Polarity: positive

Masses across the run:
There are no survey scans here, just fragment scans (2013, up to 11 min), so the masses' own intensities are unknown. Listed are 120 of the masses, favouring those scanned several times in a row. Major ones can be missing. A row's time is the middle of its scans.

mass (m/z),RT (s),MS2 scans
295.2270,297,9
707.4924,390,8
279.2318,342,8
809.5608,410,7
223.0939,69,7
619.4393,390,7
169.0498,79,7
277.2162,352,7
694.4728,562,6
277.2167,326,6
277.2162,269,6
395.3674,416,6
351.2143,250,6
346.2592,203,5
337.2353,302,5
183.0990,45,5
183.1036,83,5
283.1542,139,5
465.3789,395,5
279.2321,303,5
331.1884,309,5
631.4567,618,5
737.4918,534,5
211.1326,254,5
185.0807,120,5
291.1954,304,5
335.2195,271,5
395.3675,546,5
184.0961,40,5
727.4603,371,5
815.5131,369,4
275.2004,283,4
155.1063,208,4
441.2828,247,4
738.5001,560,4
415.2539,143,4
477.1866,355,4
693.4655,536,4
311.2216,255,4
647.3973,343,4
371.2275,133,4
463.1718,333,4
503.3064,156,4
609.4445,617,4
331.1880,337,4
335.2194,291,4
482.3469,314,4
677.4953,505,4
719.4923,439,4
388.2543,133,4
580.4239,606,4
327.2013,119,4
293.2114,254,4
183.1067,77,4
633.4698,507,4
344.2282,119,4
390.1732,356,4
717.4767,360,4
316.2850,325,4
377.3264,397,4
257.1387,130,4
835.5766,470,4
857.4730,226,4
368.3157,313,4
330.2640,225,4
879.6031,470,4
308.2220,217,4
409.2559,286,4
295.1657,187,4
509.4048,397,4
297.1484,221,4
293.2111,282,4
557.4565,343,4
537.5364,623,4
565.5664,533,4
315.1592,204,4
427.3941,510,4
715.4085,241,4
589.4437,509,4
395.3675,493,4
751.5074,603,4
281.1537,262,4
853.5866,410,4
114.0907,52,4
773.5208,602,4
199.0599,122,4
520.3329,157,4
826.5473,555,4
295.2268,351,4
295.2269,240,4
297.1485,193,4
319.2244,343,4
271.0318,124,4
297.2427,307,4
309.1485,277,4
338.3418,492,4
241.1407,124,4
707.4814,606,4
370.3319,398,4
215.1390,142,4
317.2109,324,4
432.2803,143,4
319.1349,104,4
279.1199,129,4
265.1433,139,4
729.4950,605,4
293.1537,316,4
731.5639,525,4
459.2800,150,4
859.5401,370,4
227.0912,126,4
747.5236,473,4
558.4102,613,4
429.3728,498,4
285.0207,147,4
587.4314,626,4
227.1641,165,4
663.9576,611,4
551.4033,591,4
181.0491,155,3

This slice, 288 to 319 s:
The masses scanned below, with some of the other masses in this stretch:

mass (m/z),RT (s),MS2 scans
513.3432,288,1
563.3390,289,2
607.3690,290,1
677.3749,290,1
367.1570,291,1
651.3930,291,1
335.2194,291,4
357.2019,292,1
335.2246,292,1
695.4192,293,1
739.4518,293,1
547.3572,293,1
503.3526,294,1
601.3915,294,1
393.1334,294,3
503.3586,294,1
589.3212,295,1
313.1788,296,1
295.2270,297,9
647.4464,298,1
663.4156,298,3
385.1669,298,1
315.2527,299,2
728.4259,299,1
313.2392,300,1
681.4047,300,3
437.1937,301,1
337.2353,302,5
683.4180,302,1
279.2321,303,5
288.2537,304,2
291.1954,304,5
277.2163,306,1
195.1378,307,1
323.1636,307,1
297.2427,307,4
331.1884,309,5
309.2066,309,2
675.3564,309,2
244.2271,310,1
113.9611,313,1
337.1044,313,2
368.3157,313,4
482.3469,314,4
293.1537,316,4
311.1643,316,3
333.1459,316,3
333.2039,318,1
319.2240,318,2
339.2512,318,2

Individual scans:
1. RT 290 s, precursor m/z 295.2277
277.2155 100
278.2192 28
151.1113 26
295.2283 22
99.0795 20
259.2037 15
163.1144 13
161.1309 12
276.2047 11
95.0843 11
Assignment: C18H31O3+; most likely C18H30O3 as [M+H]+. No structure assigned. Estimated probability 0.90.
Peaks:
- 95.0843: C7H11+
- 99.0795: C6H11O+
- 151.1113: C10H15O+
- 161.1309: C12H17+
- 259.2037: C18H27O+ (2 H2O lost)
- 277.2155: C18H29O2+ (H2O lost)
- 295.2283: precursor

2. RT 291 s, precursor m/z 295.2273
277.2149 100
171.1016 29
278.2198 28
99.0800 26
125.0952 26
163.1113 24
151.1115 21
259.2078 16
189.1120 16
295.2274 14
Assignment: C18H31O3+; most likely C18H30O3 as [M+H]+. No structure assigned. Estimated probability 0.79.
Peaks:
- 99.0800: C6H11O+
- 125.0952: C8H13O+
- 151.1115: C10H15O+
- 163.1113: C11H15O+
- 171.1016: C9H15O3+
- 277.2149: C18H29O2+ (H2O lost)
- 295.2274: precursor

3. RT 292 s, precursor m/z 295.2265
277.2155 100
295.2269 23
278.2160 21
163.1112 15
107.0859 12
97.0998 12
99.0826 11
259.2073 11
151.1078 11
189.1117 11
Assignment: Composition C18H31O3+; not identified further. Estimated probability 1.00.
Peaks:
- 97.0998: C7H13+
- 107.0859: C8H11+
- 163.1112: C11H15O+
- 277.2155: C18H29O2+ (H2O lost)
- 295.2269: precursor

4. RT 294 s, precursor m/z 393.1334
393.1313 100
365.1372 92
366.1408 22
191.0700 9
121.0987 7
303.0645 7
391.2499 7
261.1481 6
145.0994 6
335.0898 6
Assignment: Likely [IIN-based: Match], C=C(C)C1Cc2c(ccc3c2OC2COc4cc(OC)c(OC)cc4C2(O)C3=O)O1 or a close isomer (C23H22O7, [M+H-H2O]+). Estimated probability 0.86.
Ranked candidates for C23H22O7 [M+H-H2O]+:
- 0.26 [IIN-based: Match], C=C(C)C1Cc2c(ccc3c2OC2COc4cc(OC)c(OC)cc4C2(O)C3=O)O1
- 0.11 Tephrosin, COc1cc2c(cc1OC)C1(O)C(=O)c3ccc4c(c3OC1CO2)C=CC(C)(C)O4
- 0.09 Sarcolobine, COc1cc2c(cc1OC)C1(O)C(=O)c3ccc4c(c3OC1CO2)C1C(O4)C1(C)C
- 0.09 COc1cc2c(cc1OC)C1(O)C(=O)c3ccc4oc(C(C)C)cc4c3OC1CO2
- 0.45 none of these
Peaks:
- 191.0700: C11H11O3+
- 303.0645: C19H11O4+ (C4H10O2 lost)
- 335.0898: C20H15O5+ (C3H6O lost)
- 365.1372: C22H21O5+ (CO lost)
- 393.1313: precursor

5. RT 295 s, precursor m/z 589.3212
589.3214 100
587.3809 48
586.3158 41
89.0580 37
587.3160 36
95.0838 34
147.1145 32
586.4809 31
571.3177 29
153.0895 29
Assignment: Ion formula probably C29H49O12+. A better scan would help confirm this. Some main peaks are unassigned, so the spectrum may be mixed.

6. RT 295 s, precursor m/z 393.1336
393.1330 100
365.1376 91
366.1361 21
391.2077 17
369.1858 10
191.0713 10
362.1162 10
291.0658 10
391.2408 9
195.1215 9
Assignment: Ion formula probably C23H21O6+. Estimated probability 0.57.
Peaks:
- 365.1376: C22H21O5+ (CO lost)
- 393.1330: precursor

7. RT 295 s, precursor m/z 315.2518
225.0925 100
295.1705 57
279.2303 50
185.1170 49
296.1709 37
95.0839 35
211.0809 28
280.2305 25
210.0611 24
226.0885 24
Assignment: Ion formula probably C18H35O4+. A better scan would help confirm this. Some main peaks are unassigned, so the spectrum may be mixed.

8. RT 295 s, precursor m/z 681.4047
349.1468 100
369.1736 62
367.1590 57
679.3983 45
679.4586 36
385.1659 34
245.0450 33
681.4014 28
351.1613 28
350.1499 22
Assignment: No formula scored well. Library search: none.

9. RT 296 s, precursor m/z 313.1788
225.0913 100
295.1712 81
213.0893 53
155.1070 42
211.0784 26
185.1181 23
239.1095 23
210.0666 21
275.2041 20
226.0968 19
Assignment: Ion formula probably C20H25O3+. May be an in-source fragment.

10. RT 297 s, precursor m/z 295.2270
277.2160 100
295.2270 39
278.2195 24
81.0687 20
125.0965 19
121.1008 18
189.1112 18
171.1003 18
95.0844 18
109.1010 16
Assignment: Composition C18H31O3+; not identified further. Estimated probability 1.00.
Peaks:
- 81.0687: C6H9+
- 95.0844: C7H11+
- 109.1010: C8H13+
- 121.1008: C9H13+
- 125.0965: C8H13O+
- 171.1003: C9H15O3+
- 277.2160: C18H29O2+ (H2O lost)
- 295.2270: precursor

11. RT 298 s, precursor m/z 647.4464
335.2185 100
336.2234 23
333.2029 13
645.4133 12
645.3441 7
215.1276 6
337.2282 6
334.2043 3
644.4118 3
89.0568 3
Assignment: Ion formula probably C36H64NaO8+. Estimated probability 0.80.
Peaks:
- 215.1276: C11H19O4+
- 333.2029: C18H30NaO4+
- 335.2185: C18H32NaO4+

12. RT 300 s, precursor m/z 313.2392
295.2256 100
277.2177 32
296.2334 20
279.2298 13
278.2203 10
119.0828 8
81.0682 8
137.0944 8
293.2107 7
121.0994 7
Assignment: Mass differences fit 2 H2O to 277.2177. No formula scored well. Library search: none.

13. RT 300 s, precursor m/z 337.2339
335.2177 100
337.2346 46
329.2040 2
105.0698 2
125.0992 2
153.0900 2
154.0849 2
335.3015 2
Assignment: Ion formula probably C18H34NaO4+. A better scan would help confirm this.

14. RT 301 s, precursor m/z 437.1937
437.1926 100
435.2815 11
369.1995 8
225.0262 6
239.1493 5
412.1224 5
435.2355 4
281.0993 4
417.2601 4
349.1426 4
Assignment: Ion formula probably C24H30NaO6+. A better scan would help confirm this.

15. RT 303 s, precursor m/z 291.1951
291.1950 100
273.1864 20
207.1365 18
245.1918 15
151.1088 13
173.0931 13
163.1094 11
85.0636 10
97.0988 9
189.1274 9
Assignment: Composition C18H27O3+; not identified further.

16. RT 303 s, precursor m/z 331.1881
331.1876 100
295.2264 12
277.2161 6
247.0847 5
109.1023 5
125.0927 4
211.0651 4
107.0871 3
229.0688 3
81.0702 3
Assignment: Ion formula probably C18H28NaO4+. A better scan would help confirm this.

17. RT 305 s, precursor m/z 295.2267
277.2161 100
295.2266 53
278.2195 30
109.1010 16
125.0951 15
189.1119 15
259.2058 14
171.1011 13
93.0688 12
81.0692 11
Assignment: Composition C18H31O3+; not identified further. Estimated probability 1.00.
Peaks:
- 81.0692: C6H9+
- 93.0688: C7H9+
- 109.1010: C8H13+
- 125.0951: C8H13O+
- 171.1011: C9H15O3+
- 277.2161: C18H29O2+ (H2O lost)
- 295.2266: precursor

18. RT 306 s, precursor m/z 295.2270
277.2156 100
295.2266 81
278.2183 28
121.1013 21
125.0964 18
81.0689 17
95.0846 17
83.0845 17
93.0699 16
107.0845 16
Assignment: Composition C18H31O3+; not identified further. Estimated probability 1.00.
Peaks:
- 81.0689: C6H9+
- 83.0845: C6H11+
- 93.0699: C7H9+
- 95.0846: C7H11+
- 107.0845: C8H11+
- 121.1013: C9H13+
- 125.0964: C8H13O+
- 277.2156: C18H29O2+ (H2O lost)
- 295.2266: precursor

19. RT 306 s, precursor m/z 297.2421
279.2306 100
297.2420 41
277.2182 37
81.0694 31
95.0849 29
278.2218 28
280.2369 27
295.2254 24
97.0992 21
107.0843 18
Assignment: Composition C18H33O3+; not identified further. Estimated probability 1.00.
Peaks:
- 81.0694: C6H9+
- 95.0849: C7H11+
- 107.0843: C8H11+
- 278.2218: C18H30O2+•
- 279.2306: C18H31O2+ (H2O lost)
- 297.2420: precursor

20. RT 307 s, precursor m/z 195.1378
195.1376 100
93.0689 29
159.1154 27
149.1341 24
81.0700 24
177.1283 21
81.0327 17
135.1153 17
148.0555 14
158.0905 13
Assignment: Composition C12H19O2+; not identified further.

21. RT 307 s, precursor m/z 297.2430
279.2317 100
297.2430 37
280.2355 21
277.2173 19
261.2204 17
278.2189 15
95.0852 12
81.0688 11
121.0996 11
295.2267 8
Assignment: Composition C18H33O3+; not identified further. Estimated probability 1.00.
Peaks:
- 81.0688: C6H9+
- 95.0852: C7H11+
- 261.2204: C18H29O+ (2 H2O lost)
- 279.2317: C18H31O2+ (H2O lost)
- 297.2430: precursor

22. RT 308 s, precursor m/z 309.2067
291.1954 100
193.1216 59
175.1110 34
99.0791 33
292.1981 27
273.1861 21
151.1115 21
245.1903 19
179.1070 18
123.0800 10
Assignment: Tentatively the lipid FA 18:4;O2 (C18H28O4, [M+H]+). Estimated probability 0.65.
Peaks:
- 99.0791: C6H11O+
- 123.0800: C8H11O+
- 151.1115: C10H15O+
- 175.1110: C12H15O+
- 193.1216: C12H17O2+
- 291.1954: C18H27O3+ (H2O lost)

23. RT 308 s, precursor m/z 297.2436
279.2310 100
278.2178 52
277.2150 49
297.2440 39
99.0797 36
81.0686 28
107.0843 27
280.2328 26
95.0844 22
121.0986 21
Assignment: Composition C18H33O3+; not identified further. A better scan would help confirm this. Estimated probability 0.98.
Peaks:
- 81.0686: C6H9+
- 95.0844: C7H11+
- 99.0797: C6H11O+
- 107.0843: C8H11+
- 279.2310: C18H31O2+ (H2O lost)
- 297.2440: precursor

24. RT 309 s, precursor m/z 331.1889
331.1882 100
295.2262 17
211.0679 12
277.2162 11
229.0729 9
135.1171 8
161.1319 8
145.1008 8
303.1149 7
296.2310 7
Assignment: Comes out with scan 22, and the two masses fit one molecule, C18H28O4, as [M+H]+ there and [M+Na]+ here. Without that clue: Ion formula probably C20H27O4+. A better scan would help confirm this.

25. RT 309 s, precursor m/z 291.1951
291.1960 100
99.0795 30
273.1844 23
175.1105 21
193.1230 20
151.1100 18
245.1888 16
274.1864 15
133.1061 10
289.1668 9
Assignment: Elutes with scan 22, and the two masses fit one molecule, C18H28O4, as [M+H]+ there and [M+H-H2O]+ here. From this scan alone: Mass differences fit H2O to 273.1844, CH2O2 to 245.1888. Formula candidates: C18H27O3+, score 0.91. Assuming C18H27O3+: fragment formulas: 273.1844 C18H25O2+, 245.1888 C17H25O+, 175.1105 C12H15O+, 99.0795 C6H11O+. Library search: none.

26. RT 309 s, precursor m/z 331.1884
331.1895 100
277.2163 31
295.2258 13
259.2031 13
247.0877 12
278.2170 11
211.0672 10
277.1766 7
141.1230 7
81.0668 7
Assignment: Comes out with scan 22, and the two masses fit one molecule, C18H28O4, as [M+H]+ there and [M+Na]+ here. Without that clue: No formula scored well. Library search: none.

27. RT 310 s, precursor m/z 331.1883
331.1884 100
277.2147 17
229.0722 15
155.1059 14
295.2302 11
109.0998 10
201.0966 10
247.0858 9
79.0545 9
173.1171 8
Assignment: Appears at about the same time as scan 22, and the two masses fit one molecule, C18H28O4, as [M+H]+ there and [M+Na]+ here. That would make the ion C18H28NaO4+.

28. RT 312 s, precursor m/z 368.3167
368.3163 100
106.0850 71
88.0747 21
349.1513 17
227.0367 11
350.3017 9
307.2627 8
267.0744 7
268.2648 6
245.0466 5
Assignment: Tentatively the lipid FA 18:2 amide of diethanolamine (C22H41NO3, [M+H]+). Estimated probability 0.58.
Peaks:
- 88.0747: C4H10NO+
- 106.0850: C4H12NO2+
- 307.2627: C20H35O2+ (C2H7NO lost)
- 368.3163: precursor

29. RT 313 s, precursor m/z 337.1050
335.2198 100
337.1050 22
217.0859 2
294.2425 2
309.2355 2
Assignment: Ion formula probably C18H18NaO5+. A better scan would help confirm this. Some main peaks are unassigned, so the spectrum may be mixed.

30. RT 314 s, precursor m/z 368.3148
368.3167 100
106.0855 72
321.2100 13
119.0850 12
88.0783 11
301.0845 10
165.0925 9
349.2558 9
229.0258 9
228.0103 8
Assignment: By mass alone: 119.0850 C9H11+, 106.0855 C4H12NO2+. No formula scored well. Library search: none.

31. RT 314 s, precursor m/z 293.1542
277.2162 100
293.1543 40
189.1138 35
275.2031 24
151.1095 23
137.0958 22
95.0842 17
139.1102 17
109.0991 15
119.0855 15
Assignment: Ion formula probably C20H21O2+. Another ion of the same compound would help confirm this. Some main peaks are unassigned, so the spectrum may be mixed.

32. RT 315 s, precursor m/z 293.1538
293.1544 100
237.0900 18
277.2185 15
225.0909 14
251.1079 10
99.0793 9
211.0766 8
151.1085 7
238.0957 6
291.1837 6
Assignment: Mass differences fit C4H8 to 237.0900, C5H8 to 225.0909. No formula scored well. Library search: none.

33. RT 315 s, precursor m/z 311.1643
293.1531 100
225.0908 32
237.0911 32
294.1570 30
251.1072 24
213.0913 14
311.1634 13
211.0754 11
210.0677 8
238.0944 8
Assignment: C20H23O3+; most likely C20H22O3 as [M+H]+. No structure assigned. Estimated probability 0.83.
Peaks:
- 211.0754: C14H11O2+
- 225.0908: C15H13O2+ (C5H10O lost)
- 293.1531: C20H21O2+ (H2O lost)
- 311.1634: precursor

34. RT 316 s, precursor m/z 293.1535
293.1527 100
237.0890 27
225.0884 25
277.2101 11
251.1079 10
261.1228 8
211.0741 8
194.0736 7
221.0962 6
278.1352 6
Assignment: Ion formula probably C20H21O2+.

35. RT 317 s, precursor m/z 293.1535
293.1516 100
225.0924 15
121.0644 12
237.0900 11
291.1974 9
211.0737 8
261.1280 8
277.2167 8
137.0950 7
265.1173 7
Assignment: Ion formula probably C12H25N2O4S+. The call may need more than this one scan.

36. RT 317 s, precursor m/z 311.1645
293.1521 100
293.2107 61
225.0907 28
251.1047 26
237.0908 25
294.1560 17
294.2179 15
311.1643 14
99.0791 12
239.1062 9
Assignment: C20H23O3+; most likely C20H22O3 as [M+H]+. No structure assigned. Estimated probability 0.82.
Peaks:
- 99.0791: C6H11O+
- 225.0907: C15H13O2+ (C5H10O lost)
- 237.0908: C16H13O2+ (C4H10O lost)
- 239.1062: C16H15O2+ (C4H8O lost)
- 251.1047: C17H15O2+ (C3H8O lost)
- 293.1521: C20H21O2+ (H2O lost)
- 311.1643: precursor

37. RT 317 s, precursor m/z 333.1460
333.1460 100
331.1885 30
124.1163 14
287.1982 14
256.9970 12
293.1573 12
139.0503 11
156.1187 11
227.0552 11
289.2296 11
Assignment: Comes out with scan 33, and together they fit one molecule, C20H22O3, as [M+H]+ there and [M+Na]+ here. The ion is then C20H22NaO3+.

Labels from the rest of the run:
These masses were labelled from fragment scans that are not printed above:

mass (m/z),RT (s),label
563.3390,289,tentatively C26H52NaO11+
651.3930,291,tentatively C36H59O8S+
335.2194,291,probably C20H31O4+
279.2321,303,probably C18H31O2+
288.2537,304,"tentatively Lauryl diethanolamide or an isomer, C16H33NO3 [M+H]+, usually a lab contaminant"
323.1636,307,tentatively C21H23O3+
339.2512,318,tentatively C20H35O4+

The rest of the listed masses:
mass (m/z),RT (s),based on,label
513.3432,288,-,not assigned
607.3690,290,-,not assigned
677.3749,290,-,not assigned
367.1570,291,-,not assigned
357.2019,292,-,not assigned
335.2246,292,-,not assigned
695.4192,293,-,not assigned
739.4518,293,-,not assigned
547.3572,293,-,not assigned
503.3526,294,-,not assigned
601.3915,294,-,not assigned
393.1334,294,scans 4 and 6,"likely [IIN-based: Match] or an isomer, C23H22O7 [M+H-H2O]+"
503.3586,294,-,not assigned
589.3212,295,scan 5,tentatively C29H49O12+ (the spectrum may be mixed)
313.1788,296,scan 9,tentatively C20H25O3+
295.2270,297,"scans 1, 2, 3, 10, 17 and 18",probably C18H30O3 [M+H]+
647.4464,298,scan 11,tentatively C36H64NaO8+
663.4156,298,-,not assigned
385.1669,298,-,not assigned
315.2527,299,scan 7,tentatively C18H35O4+ (the spectrum may be mixed)
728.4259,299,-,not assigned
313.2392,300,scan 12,not assigned
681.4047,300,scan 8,not assigned
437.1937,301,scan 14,tentatively C24H30NaO6+
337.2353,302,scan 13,tentatively C18H34NaO4+
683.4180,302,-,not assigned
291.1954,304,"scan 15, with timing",probably [M+H-H2O]+ of the molecule that gives 309.2066 (tentatively FA 18:4;O2)
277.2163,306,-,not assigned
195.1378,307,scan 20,probably C12H19O2+
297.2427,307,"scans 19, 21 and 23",C18H33O3+
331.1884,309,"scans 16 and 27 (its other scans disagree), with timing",probably [M+Na]+ of the molecule that gives 309.2066 (tentatively FA 18:4;O2)
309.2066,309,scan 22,"tentatively FA 18:4;O2, C18H28O4 [M+H]+"
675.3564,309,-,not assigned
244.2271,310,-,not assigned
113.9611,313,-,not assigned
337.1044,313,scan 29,tentatively C18H18NaO5+ (the spectrum may be mixed)
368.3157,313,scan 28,"tentatively FA 18:2 amide of diethanolamine, C22H41NO3 [M+H]+, usually a lab contaminant"
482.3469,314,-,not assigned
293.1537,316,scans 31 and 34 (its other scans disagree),tentatively C20H21O2+ (the spectrum may be mixed)
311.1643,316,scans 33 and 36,probably C20H22O3 [M+H]+
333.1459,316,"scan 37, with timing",probably [M+Na]+ of the molecule that gives 311.1643 (C20H22O3)
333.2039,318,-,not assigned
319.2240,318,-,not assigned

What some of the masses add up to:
- At 309 s, 3 masses probably come from one molecule, tentatively FA 18:4;O2 (C18H28O4): 309.2066 [M+H]+, 331.1884 [M+Na]+ and 291.1954 [M+H-H2O]+.
- At 316 s, 2 masses probably come from one molecule, C20H22O3: 311.1643 [M+H]+ and 333.1459 [M+Na]+.